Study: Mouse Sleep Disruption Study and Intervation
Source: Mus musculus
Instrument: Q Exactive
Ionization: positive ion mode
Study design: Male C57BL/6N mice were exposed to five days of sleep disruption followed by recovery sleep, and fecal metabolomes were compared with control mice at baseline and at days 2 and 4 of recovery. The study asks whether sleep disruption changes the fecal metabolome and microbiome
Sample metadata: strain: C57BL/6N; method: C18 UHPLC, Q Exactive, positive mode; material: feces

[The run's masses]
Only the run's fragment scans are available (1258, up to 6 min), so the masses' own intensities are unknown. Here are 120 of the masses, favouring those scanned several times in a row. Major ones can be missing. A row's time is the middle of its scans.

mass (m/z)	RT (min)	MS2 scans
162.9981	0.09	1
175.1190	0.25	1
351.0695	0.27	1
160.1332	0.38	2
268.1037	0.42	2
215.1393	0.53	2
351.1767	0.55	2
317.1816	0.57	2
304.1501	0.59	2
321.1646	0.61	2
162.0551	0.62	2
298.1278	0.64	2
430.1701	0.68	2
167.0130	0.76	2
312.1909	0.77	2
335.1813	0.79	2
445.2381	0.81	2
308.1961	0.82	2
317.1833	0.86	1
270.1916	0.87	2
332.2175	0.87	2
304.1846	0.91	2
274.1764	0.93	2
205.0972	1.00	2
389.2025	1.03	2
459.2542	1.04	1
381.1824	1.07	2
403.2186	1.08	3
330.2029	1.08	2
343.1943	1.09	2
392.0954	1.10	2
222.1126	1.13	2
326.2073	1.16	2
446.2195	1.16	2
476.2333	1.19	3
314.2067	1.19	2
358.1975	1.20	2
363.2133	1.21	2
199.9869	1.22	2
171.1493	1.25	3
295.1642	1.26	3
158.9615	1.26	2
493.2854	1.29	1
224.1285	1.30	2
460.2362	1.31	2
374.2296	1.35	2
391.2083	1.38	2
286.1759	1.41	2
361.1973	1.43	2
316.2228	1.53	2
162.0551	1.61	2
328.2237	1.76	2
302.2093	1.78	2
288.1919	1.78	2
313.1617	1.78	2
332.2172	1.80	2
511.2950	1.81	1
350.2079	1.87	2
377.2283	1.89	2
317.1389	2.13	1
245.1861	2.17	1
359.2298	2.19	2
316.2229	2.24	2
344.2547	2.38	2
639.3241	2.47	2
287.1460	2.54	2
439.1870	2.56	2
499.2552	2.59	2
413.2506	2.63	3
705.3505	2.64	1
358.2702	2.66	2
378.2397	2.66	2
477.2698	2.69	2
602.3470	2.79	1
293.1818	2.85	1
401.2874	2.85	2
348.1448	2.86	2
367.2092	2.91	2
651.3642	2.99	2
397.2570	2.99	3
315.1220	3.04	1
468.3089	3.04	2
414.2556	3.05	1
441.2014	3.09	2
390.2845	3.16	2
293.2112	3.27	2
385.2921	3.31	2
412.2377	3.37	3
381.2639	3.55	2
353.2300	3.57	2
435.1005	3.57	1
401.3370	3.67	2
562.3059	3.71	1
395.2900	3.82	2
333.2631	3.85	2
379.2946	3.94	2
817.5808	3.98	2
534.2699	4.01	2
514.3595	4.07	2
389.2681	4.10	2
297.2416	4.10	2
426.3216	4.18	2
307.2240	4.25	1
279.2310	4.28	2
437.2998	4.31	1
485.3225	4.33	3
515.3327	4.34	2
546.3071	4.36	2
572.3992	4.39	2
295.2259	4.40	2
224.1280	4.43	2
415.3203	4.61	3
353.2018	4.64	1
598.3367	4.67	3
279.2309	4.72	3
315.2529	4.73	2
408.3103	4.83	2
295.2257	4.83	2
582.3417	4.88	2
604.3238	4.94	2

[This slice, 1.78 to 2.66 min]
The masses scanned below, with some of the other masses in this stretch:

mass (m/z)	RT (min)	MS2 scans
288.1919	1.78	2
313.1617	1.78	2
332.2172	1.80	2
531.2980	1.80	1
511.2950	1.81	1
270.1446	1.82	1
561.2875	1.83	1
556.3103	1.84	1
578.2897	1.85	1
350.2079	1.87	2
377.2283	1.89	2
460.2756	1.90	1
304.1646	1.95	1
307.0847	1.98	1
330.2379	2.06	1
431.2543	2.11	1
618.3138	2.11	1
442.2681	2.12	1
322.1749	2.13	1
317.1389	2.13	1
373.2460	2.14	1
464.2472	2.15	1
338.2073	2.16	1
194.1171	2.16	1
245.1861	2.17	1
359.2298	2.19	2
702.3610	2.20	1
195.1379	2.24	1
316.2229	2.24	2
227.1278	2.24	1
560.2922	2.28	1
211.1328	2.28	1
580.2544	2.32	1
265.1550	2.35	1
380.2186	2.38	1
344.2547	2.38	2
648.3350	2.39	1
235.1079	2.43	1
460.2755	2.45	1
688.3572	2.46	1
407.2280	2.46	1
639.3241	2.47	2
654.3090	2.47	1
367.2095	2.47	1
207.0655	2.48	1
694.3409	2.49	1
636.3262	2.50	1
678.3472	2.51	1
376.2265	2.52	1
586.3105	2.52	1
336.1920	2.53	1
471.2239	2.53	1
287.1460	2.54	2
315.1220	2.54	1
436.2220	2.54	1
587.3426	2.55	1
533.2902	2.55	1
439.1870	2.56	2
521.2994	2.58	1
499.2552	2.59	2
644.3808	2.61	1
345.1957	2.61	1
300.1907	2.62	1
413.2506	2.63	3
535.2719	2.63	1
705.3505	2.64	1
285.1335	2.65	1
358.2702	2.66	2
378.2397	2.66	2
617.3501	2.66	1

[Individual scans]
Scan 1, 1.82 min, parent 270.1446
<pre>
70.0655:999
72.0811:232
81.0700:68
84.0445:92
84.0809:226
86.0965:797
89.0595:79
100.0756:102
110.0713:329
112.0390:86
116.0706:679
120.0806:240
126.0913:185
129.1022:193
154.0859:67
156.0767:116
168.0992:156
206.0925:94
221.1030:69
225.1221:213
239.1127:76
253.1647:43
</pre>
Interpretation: Best ion formula, uncertain: C12H20N3O4+. Possibly formed in the source. Estimated probability 0.77.
Fragment ions: 70.0655: C4H8N+ | 72.0811: C4H10N+ | 81.0700: C6H9+ | 84.0445: C4H6NO+ | 84.0809: C5H10N+ | 86.0965: C5H12N+ | 89.0595: C4H9O2+ | 100.0756: C5H10NO+ | 110.0713: C5H8N3+ | 112.0390: C5H6NO2+ | 116.0706: C5H10NO2+ | 120.0806: C8H10N+ | 126.0913: C7H12NO+ | 154.0859: C8H12NO2+ | 156.0767: C6H10N3O2+ | 206.0925: C10H12N3O2+ | 225.1221: C11H17N2O3+

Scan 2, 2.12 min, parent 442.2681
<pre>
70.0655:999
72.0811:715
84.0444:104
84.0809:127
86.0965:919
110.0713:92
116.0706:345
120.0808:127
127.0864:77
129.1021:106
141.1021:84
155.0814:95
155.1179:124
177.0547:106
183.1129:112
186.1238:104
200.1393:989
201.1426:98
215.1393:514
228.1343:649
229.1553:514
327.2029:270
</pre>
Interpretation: Ion C20H36N5O6+, likely [M+H]+ of C20H35N5O6; structure open. Estimated probability 0.90. Likely class: Carboxylic acids and derivatives.
Chance of each structure for C20H35N5O6 [M+H]+: CCC(C)C(NC(=O)C(N)CC(N)=O)C(=O)NC(C(=O)N1CCCC1C(=O)O)C(C)C (in silico) (0.10) | CC(C)CC(NC(=O)C(N)CC(N)=O)C(=O)NC(C(=O)N1CCCC1C(=O)O)C(C)C (in silico) (0.03) | not listed (0.87)
Fragment ions: 70.0655: C4H8N+ | 72.0811: C4H10N+ | 84.0444: C4H6NO+ | 84.0809: C5H10N+ | 86.0965: C5H12N+ | 110.0713: C5H8N3+ | 116.0706: C5H10NO2+ | 120.0808: C8H10N+ | 127.0864: C6H11N2O+ | 141.1021: C7H13N2O+ | 155.0814: C7H11N2O2+ | 155.1179: C8H15N2O+ | 177.0547: C10H9O3+ | 183.1129: C9H15N2O2+ | 186.1238: C8H16N3O2+ | 200.1393: C9H18N3O2+ | 215.1393: C10H19N2O3+ | 228.1343: C10H18N3O3+ | 229.1553: C11H21N2O3+ | 327.2029: C15H27N4O4+

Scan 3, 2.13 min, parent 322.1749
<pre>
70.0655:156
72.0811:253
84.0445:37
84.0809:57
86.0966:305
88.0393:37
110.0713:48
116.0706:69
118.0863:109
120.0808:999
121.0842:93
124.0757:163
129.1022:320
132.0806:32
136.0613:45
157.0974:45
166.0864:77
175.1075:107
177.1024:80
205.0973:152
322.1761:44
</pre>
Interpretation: Ion C16H24N3O4+, likely [M+H]+ of C16H23N3O4; structure open. Estimated probability 0.97.
Fragment ions: 70.0655: C4H8N+ | 72.0811: C4H10N+ | 84.0809: C5H10N+ | 86.0966: C5H12N+ | 110.0713: C5H8N3+ | 116.0706: C5H10NO2+ | 118.0863: C5H12NO2+ | 120.0808: C8H10N+ | 124.0757: C7H10NO+ | 136.0613: C4H10NO4+ | 157.0974: C7H13N2O2+ | 166.0864: C9H12NO2+ | 175.1075: C7H15N2O3+ | 177.1024: C10H13N2O+ | 205.0973: C11H13N2O2+ | 322.1761: precursor

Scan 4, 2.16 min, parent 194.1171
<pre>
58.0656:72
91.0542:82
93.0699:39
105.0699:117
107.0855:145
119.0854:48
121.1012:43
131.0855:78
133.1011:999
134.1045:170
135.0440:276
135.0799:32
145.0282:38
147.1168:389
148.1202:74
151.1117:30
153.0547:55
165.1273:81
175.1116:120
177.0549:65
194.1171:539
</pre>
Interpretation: The ion is C11H16NO2+. Estimated probability 0.92.
Fragment ions: 58.0656: C3H8N+ | 91.0542: C7H7+ | 105.0699: C8H9+ | 107.0855: C8H11+ | 119.0854: C9H11+ | 121.1012: C9H13+ | 131.0855: C10H11+ | 133.1011: C10H13+ | 135.0440: C8H7O2+ | 194.1171: precursor

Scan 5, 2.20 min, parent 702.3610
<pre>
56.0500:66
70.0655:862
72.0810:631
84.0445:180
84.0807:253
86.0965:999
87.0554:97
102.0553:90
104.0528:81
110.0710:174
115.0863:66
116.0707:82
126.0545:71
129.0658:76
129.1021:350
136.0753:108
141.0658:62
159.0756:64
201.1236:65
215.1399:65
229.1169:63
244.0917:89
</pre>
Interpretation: Low-mass fragments fit 116.0707 C5H10NO2+, 115.0863 C5H11N2O+, 102.0553 C4H8NO2+, 87.0554 C3H7N2O+, 86.0965 C5H12N+, 84.0807 C5H10N+, 84.0445 C4H6NO+, 72.0810 C4H10N+, 70.0655 C4H8N+, 56.0500 C3H6N+.

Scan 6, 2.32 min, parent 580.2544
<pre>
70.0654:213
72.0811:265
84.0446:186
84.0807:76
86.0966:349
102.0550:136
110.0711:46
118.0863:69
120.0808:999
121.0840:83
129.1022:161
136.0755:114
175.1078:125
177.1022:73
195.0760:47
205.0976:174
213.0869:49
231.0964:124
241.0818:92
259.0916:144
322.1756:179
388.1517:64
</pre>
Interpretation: Best ion formula, uncertain: C24H39N5NaO10+. This ion alone may not settle the call. Estimated probability 0.55.
Fragment ions: 70.0654: C4H8N+ | 72.0811: C4H10N+ | 84.0446: C4H6NO+ | 84.0807: C5H10N+ | 86.0966: C5H12N+ | 102.0550: C4H8NO2+ | 110.0711: C5H8N3+ | 118.0863: C5H12NO2+ | 120.0808: C8H10N+ | 136.0755: C8H10NO+ | 175.1078: C7H15N2O3+ | 177.1022: C10H13N2O+ | 195.0760: C9H11N2O3+

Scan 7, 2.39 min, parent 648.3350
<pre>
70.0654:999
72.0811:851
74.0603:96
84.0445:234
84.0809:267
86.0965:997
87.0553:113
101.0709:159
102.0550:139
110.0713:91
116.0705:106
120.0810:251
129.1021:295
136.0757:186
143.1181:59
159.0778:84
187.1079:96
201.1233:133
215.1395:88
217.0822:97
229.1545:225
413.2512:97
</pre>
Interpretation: Low-mass fragments fit 120.0810 C8H10N+, 116.0705 C5H10NO2+, 102.0550 C4H8NO2+, 101.0709 C4H9N2O+, 87.0553 C3H7N2O+, 86.0965 C5H12N+, 84.0809 C5H10N+, 84.0445 C4H6NO+, 74.0603 C3H8NO+, 72.0811 C4H10N+, 70.0654 C4H8N+.

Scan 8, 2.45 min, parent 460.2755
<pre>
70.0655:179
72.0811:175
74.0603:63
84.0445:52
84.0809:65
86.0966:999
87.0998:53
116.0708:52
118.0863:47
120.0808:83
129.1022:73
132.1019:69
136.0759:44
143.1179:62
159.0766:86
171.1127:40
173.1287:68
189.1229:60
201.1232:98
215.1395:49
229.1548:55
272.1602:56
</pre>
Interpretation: Best ion formula, uncertain: C20H38N5O7+. A better scan would help confirm this. Estimated probability 0.76.
Fragment ions: 70.0655: C4H8N+ | 72.0811: C4H10N+ | 74.0603: C3H8NO+ | 84.0445: C4H6NO+ | 84.0809: C5H10N+ | 86.0966: C5H12N+ | 116.0708: C5H10NO2+ | 118.0863: C5H12NO2+ | 120.0808: C8H10N+ | 132.1019: C6H14NO2+ | 136.0759: C8H10NO+ | 143.1179: C7H15N2O+ | 159.0766: C6H11N2O3+ | 171.1127: C8H15N2O2+ | 173.1287: C8H17N2O2+ | 189.1229: C8H17N2O3+ | 201.1232: C9H17N2O3+ | 215.1395: C10H19N2O3+ | 229.1548: C11H21N2O3+ | 272.1602: C12H22N3O4+

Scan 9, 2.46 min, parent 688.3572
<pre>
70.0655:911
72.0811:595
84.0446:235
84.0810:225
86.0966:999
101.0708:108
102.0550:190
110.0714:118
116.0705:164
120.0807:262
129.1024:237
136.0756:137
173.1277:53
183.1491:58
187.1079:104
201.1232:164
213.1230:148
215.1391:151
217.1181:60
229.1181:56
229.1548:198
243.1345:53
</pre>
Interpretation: Low-mass fragments fit 120.0807 C8H10N+, 116.0705 C5H10NO2+, 102.0550 C4H8NO2+, 101.0708 C4H9N2O+, 86.0966 C5H12N+, 84.0810 C5H10N+, 84.0446 C4H6NO+, 72.0811 C4H10N+, 70.0655 C4H8N+.

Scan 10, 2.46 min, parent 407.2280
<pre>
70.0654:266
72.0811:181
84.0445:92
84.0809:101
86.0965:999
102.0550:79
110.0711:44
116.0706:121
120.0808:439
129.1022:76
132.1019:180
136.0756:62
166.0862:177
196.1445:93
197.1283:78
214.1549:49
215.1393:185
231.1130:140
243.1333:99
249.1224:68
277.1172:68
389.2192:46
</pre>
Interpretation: Ion C20H31N4O5+, likely [M+H]+ of C20H30N4O5; structure open. Estimated probability 0.95. Likely class: Polypeptides.
Chance of each structure for C20H30N4O5 [M+H]+: Gln-Phe-Ile, CCC(C)C(NC(=O)C(Cc1ccccc1)NC(=O)C(N)CCC(N)=O)C(=O)O (0.15) | not listed (0.85)
Fragment ions: 70.0654: C4H8N+ | 72.0811: C4H10N+ | 84.0445: C4H6NO+ | 84.0809: C5H10N+ | 86.0965: C5H12N+ | 102.0550: C4H8NO2+ | 110.0711: C5H8N3+ | 116.0706: C5H10NO2+ | 120.0808: C8H10N+ | 132.1019: C6H14NO2+ | 136.0756: C8H10NO+ | 166.0862: C9H12NO2+ | 196.1445: C10H18N3O+ | 197.1283: C10H17N2O2+ | 214.1549: C10H20N3O2+ | 215.1393: C10H19N2O3+ | 231.1130: C13H15N2O2+ | 243.1333: C11H19N2O4+ | 249.1224: C13H17N2O3+ | 277.1172: C14H17N2O4+ | 389.2192: C20H29N4O4+

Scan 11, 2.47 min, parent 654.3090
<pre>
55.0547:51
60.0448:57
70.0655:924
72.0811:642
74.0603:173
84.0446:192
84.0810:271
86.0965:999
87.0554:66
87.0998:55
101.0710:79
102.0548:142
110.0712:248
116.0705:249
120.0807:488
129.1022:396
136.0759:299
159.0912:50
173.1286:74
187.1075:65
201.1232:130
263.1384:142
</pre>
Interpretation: Low-mass fragments fit 120.0807 C8H10N+, 116.0705 C5H10NO2+, 102.0548 C4H8NO2+, 101.0710 C4H9N2O+, 87.0554 C3H7N2O+, 86.0965 C5H12N+, 84.0810 C5H10N+, 84.0446 C4H6NO+, 74.0603 C3H8NO+, 72.0811 C4H10N+, 70.0655 C4H8N+, 60.0448 C2H6NO+, 55.0547 C4H7+.

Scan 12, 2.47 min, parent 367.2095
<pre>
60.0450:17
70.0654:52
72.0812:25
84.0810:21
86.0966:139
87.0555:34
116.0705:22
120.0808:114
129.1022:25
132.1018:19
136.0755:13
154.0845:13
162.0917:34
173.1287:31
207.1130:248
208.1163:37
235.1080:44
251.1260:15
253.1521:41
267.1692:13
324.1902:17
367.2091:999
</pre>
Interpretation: Low-mass fragments fit 120.0808 C8H10N+, 116.0705 C5H10NO2+, 87.0555 C3H7N2O+, 86.0966 C5H12N+, 84.0810 C5H10N+, 72.0812 C4H10N+, 70.0654 C4H8N+, 60.0450 C2H6NO+.

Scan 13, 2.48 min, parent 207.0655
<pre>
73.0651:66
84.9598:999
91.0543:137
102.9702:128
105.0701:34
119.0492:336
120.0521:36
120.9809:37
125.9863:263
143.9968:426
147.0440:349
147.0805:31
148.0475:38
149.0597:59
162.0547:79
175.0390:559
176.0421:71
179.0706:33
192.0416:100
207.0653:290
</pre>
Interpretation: [M+H-H2O]+ of C11H12O5; best candidate, uncertain: Sinapic acid, COc1cc(C=CC(=O)O)cc(OC)c1O. Much of the strong signal is not assigned to this ion.

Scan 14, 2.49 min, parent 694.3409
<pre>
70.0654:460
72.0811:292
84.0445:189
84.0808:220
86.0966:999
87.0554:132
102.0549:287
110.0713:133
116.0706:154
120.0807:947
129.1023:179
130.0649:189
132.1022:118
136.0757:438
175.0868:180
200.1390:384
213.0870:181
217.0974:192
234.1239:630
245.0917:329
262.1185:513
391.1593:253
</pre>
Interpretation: Low-mass fragments fit 130.0649 C9H8N+, 120.0807 C8H10N+, 116.0706 C5H10NO2+, 102.0549 C4H8NO2+, 87.0554 C3H7N2O+, 86.0966 C5H12N+, 84.0808 C5H10N+, 84.0445 C4H6NO+, 72.0811 C4H10N+, 70.0654 C4H8N+.

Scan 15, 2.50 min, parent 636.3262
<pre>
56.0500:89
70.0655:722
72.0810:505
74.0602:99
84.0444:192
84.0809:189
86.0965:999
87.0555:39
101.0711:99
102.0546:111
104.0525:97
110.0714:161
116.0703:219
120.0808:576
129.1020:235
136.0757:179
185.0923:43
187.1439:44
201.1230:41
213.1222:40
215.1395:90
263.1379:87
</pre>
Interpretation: Best ion formula, uncertain: C30H46N5O10+. Estimated probability 0.56.
Fragment ions: 56.0500: C3H6N+ | 70.0655: C4H8N+ | 72.0810: C4H10N+ | 74.0602: C3H8NO+ | 84.0444: C4H6NO+ | 84.0809: C5H10N+ | 86.0965: C5H12N+ | 101.0711: C4H9N2O+ | 102.0546: C4H8NO2+ | 110.0714: C5H8N3+ | 116.0703: C5H10NO2+ | 120.0808: C8H10N+ | 136.0757: C8H10NO+ | 185.0923: C8H13N2O3+ | 187.1439: C9H19N2O2+ | 201.1230: C9H17N2O3+ | 215.1395: C10H19N2O3+ | 263.1379: C14H19N2O3+

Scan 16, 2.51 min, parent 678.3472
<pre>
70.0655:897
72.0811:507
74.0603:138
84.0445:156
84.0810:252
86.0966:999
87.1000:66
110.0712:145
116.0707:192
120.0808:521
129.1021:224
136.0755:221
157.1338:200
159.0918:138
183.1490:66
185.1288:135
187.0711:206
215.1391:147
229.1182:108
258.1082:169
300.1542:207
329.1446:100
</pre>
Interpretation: Low-mass fragments fit 120.0808 C8H10N+, 116.0707 C5H10NO2+, 86.0966 C5H12N+, 84.0810 C5H10N+, 84.0445 C4H6NO+, 74.0603 C3H8NO+, 72.0811 C4H10N+, 70.0655 C4H8N+.

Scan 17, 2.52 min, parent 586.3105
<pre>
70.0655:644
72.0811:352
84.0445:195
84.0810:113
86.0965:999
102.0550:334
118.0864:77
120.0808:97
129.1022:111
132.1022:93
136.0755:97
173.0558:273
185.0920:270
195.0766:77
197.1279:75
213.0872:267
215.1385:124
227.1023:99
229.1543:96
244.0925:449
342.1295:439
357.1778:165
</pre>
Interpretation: [M+H]+ of C26H43N5O10; a weak lead is CCC(C)C(NC(=O)C(CC(=O)O)NC(=O)C(NC(=O)C1CCCN1C(=O)C(N)CCC(=O)O)C(C)CC)C(=O)O or something close to it. Estimated probability 0.52.
Fragment ions: 70.0655: C4H8N+ | 72.0811: C4H10N+ | 84.0445: C4H6NO+ | 84.0810: C5H10N+ | 86.0965: C5H12N+ | 102.0550: C4H8NO2+ | 118.0864: C5H12NO2+ | 120.0808: C8H10N+ | 132.1022: C6H14NO2+ | 136.0755: C8H10NO+ | 173.0558: C6H9N2O4+ | 185.0920: C8H13N2O3+ | 195.0766: C9H11N2O3+ | 197.1279: C10H17N2O2+ | 213.0872: C9H13N2O4+ | 215.1385: C10H19N2O3+ | 227.1023: C10H15N2O4+ | 229.1543: C11H21N2O3+ | 244.0925: C9H14N3O5+ | 342.1295: C14H20N3O7+

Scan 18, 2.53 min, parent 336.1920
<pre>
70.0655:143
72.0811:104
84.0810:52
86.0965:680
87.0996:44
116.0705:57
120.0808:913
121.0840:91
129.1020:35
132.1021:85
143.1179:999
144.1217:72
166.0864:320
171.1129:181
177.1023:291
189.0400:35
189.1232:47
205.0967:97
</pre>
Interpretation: [M+H]+ of C17H25N3O4; a weak lead is Gly-Leu-Phe, CC(C)CC(NC(=O)CN)C(=O)NC(Cc1ccccc1)C(=O)O or something close to it. Estimated probability 0.52. Likely class: Carboxylic acids and derivatives.
Chance of each structure for C17H25N3O4 [M+H]+: Gly-Leu-Phe, CC(C)CC(NC(=O)CN)C(=O)NC(Cc1ccccc1)C(=O)O (0.29) | Gly-Phe-Leu, CC(C)CC(NC(=O)C(Cc1ccccc1)NC(=O)CN)C(=O)O (0.05) | Gly-Phe-Ile, CCC(C)C(NC(=O)C(Cc1ccccc1)NC(=O)CN)C(=O)O (0.05) | Gly-Ile-Phe, CCC(C)C(NC(=O)CN)C(=O)NC(Cc1ccccc1)C(=O)O (0.05) | not listed (0.56)
Fragment ions: 70.0655: C4H8N+ | 72.0811: C4H10N+ | 84.0810: C5H10N+ | 86.0965: C5H12N+ | 116.0705: C5H10NO2+ | 120.0808: C8H10N+ | 132.1021: C6H14NO2+ | 143.1179: C7H15N2O+ | 166.0864: C9H12NO2+ | 171.1129: C8H15N2O2+ | 177.1023: C10H13N2O+ | 189.1232: C8H17N2O3+ | 205.0967: C11H13N2O2+

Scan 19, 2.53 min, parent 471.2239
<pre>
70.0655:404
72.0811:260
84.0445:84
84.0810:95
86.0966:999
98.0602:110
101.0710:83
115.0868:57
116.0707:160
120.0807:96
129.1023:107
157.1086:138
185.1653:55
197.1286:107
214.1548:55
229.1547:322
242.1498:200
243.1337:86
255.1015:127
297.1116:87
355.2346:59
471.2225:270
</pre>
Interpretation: Best ion formula, uncertain: C24H31N4O6+. This ion alone may not settle the call. Estimated probability 0.58.
Fragment ions: 70.0655: C4H8N+ | 72.0811: C4H10N+ | 84.0445: C4H6NO+ | 84.0810: C5H10N+ | 86.0966: C5H12N+ | 98.0602: C5H8NO+ | 101.0710: C4H9N2O+ | 115.0868: C5H11N2O+ | 116.0707: C5H10NO2+ | 120.0807: C8H10N+ | 157.1086: C6H13N4O+ | 185.1653: C10H21N2O+ | 197.1286: C10H17N2O2+ | 214.1548: C10H20N3O2+ | 229.1547: C11H21N2O3+ | 242.1498: C11H20N3O3+ | 243.1337: C11H19N2O4+ | 255.1015: C16H15O3+ | 297.1116: C18H17O4+ | 471.2225: precursor

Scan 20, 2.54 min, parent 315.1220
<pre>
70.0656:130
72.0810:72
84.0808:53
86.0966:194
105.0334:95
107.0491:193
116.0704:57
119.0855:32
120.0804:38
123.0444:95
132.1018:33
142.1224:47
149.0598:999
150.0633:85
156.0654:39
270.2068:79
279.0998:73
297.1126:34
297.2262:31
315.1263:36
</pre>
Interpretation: Low-mass fragments fit 116.0704 C5H10NO2+, 86.0966 C5H12N+, 84.0808 C5H10N+, 72.0810 C4H10N+, 70.0656 C4H8N+.

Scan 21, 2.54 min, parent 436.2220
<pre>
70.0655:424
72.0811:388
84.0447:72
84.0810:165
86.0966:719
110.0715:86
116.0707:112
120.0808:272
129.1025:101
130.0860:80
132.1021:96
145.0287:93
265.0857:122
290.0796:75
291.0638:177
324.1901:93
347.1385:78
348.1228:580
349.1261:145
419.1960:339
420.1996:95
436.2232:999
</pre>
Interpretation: Ion C25H30N3O4+, likely [M+H]+ of C25H29N3O4; structure open. Estimated probability 0.88.
Chance of each structure for C25H29N3O4 [M+H]+: Cadabicine, O=C1C=Cc2ccc(O)c(c2)Oc2ccc(cc2)C=CC(=O)NCCCNCCCCN1 (0.22) | O=C1C=Cc2ccc(cc2)Oc2cc(ccc2O)C=CC(=O)NCCCNCCCCN1 (in silico) (0.06) | not listed (0.72)
Fragment ions: 70.0655: C4H8N+ | 72.0811: C4H10N+ | 84.0447: C4H6NO+ | 84.0810: C5H10N+ | 86.0966: C5H12N+ | 110.0715: C5H8N3+ | 116.0707: C5H10NO2+ | 120.0808: C8H10N+ | 130.0860: C6H12NO2+ | 132.1021: C6H14NO2+ | 145.0287: C9H5O2+ | 265.0857: C17H13O3+ | 290.0796: C18H12NO3+ | 291.0638: C18H11O4+ | 347.1385: C21H19N2O3+ | 348.1228: C21H18NO4+ | 419.1960: C25H27N2O4+ | 436.2232: precursor

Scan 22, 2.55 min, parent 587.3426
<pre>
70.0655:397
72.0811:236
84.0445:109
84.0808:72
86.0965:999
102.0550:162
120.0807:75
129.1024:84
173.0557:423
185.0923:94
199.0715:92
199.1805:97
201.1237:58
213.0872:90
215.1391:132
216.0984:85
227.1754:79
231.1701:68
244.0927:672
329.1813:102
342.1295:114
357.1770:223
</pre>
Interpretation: Ion C26H47N6O9+, likely [M+H]+ of C26H46N6O9; structure open. Estimated probability 0.91. Likely class: Carboxylic acids and derivatives. A better scan would help confirm this.
Fragment ions: 70.0655: C4H8N+ | 72.0811: C4H10N+ | 84.0445: C4H6NO+ | 84.0808: C5H10N+ | 86.0965: C5H12N+ | 102.0550: C4H8NO2+ | 120.0807: C8H10N+ | 185.0923: C8H13N2O3+ | 199.1805: C11H23N2O+ | 201.1237: C9H17N2O3+ | 215.1391: C10H19N2O3+ | 216.0984: C8H14N3O4+ | 227.1754: C12H23N2O2+ | 231.1701: C11H23N2O3+ | 244.0927: C9H14N3O5+ | 342.1295: C14H20N3O7+ | 357.1770: C15H25N4O6+

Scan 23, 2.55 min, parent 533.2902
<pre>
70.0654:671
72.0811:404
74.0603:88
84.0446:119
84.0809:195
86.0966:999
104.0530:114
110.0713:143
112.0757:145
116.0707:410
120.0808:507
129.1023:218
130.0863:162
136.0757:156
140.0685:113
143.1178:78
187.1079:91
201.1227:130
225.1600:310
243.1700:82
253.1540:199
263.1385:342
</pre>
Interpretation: Low-mass fragments fit 120.0808 C8H10N+, 116.0707 C5H10NO2+, 86.0966 C5H12N+, 84.0809 C5H10N+, 84.0446 C4H6NO+, 74.0603 C3H8NO+, 72.0811 C4H10N+, 70.0654 C4H8N+.

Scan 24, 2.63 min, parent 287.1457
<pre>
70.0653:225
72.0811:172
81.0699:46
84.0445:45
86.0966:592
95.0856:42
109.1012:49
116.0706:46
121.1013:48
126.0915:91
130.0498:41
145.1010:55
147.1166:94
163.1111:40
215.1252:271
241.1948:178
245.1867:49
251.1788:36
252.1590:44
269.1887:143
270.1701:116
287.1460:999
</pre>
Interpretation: Low-mass fragments fit 147.1166 C11H15+, 145.1010 C11H13+, 121.1013 C9H13+, 116.0706 C5H10NO2+, 109.1012 C8H13+, 95.0856 C7H11+, 86.0966 C5H12N+, 84.0445 C4H6NO+, 81.0699 C6H9+, 72.0811 C4H10N+, 70.0653 C4H8N+.

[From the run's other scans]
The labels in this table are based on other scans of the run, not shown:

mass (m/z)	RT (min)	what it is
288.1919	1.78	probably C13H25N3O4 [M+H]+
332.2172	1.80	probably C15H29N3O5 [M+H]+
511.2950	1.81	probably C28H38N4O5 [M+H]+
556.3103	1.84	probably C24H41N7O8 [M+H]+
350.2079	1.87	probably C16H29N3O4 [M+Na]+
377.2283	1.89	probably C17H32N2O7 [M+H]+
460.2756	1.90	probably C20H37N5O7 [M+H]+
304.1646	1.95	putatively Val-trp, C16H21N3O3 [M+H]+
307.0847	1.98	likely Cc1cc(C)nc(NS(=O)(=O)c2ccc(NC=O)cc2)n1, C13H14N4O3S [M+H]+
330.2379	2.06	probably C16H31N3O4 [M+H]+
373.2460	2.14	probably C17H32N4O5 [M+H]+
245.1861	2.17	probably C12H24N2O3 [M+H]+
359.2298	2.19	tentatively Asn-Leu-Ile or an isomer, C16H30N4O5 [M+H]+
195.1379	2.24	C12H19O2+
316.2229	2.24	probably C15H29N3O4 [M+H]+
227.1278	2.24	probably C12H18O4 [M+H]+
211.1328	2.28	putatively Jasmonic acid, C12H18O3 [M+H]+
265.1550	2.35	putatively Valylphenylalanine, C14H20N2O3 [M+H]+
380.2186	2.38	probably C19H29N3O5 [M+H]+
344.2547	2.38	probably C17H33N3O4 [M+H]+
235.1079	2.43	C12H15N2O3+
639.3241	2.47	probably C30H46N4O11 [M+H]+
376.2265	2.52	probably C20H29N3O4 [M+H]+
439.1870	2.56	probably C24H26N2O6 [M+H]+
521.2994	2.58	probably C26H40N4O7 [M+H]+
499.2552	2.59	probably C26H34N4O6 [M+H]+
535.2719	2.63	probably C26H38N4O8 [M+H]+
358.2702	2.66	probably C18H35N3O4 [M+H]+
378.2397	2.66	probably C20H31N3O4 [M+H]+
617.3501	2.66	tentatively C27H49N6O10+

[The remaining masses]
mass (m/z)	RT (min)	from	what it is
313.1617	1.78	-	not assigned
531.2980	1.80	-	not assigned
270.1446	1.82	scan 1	tentatively C12H20N3O4+
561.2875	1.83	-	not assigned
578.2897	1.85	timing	probably [M+Na]+ of the molecule that gives 556.3103 (C24H41N7O8)
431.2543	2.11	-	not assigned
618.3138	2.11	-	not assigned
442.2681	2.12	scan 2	probably C20H35N5O6 [M+H]+
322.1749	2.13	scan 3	probably C16H23N3O4 [M+H]+
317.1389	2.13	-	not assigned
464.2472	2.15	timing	probably [M+Na]+ of the molecule that gives 442.2681 (C20H35N5O6)
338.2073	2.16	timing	probably [M+Na]+ of the molecule that gives 316.2229 (C15H29N3O4)
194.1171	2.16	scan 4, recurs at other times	C11H16NO2+ (perhaps background, or a peak's tail)
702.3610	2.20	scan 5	not assigned
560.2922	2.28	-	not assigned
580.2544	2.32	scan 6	tentatively C24H39N5NaO10+
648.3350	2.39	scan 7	not assigned
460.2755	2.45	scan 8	tentatively C20H38N5O7+
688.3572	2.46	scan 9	not assigned
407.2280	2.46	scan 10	probably C20H30N4O5 [M+H]+
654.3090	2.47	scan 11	not assigned
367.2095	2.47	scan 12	not assigned
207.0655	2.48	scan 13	tentatively Sinapic acid, C11H12O5 [M+H-H2O]+ (the spectrum may be mixed)
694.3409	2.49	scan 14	not assigned
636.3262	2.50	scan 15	tentatively C30H46N5O10+
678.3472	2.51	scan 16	not assigned
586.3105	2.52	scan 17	tentatively CCC(C)C(NC(=O)C(CC(=O)O)NC(=O)C(NC(=O)C1CCCN1C(=O)C(N)CCC(=O)O)C(C)CC)C(=O)O or an isomer, C26H43N5O10 [M+H]+
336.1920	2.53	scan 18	tentatively Gly-Leu-Phe or an isomer, C17H25N3O4 [M+H]+
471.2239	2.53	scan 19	tentatively C24H31N4O6+
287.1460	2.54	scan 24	not assigned
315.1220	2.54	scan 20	not assigned
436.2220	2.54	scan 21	probably C25H29N3O4 [M+H]+
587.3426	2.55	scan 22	probably C26H46N6O9 [M+H]+
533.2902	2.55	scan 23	not assigned
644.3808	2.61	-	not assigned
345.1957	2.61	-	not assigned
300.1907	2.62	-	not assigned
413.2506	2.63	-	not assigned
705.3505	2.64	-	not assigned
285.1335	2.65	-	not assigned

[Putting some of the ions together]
- At 1.84 min, 2 masses probably come from one molecule, C24H41N7O8: 556.3103 [M+H]+ and 578.2897 [M+Na]+.
- At 2.12 min, 2 masses probably come from one molecule, C20H35N5O6: 442.2681 [M+H]+ and 464.2472 [M+Na]+.
- At 2.24 min, 2 masses probably come from one molecule, C15H29N3O4: 316.2229 [M+H]+ and 338.2073 [M+Na]+.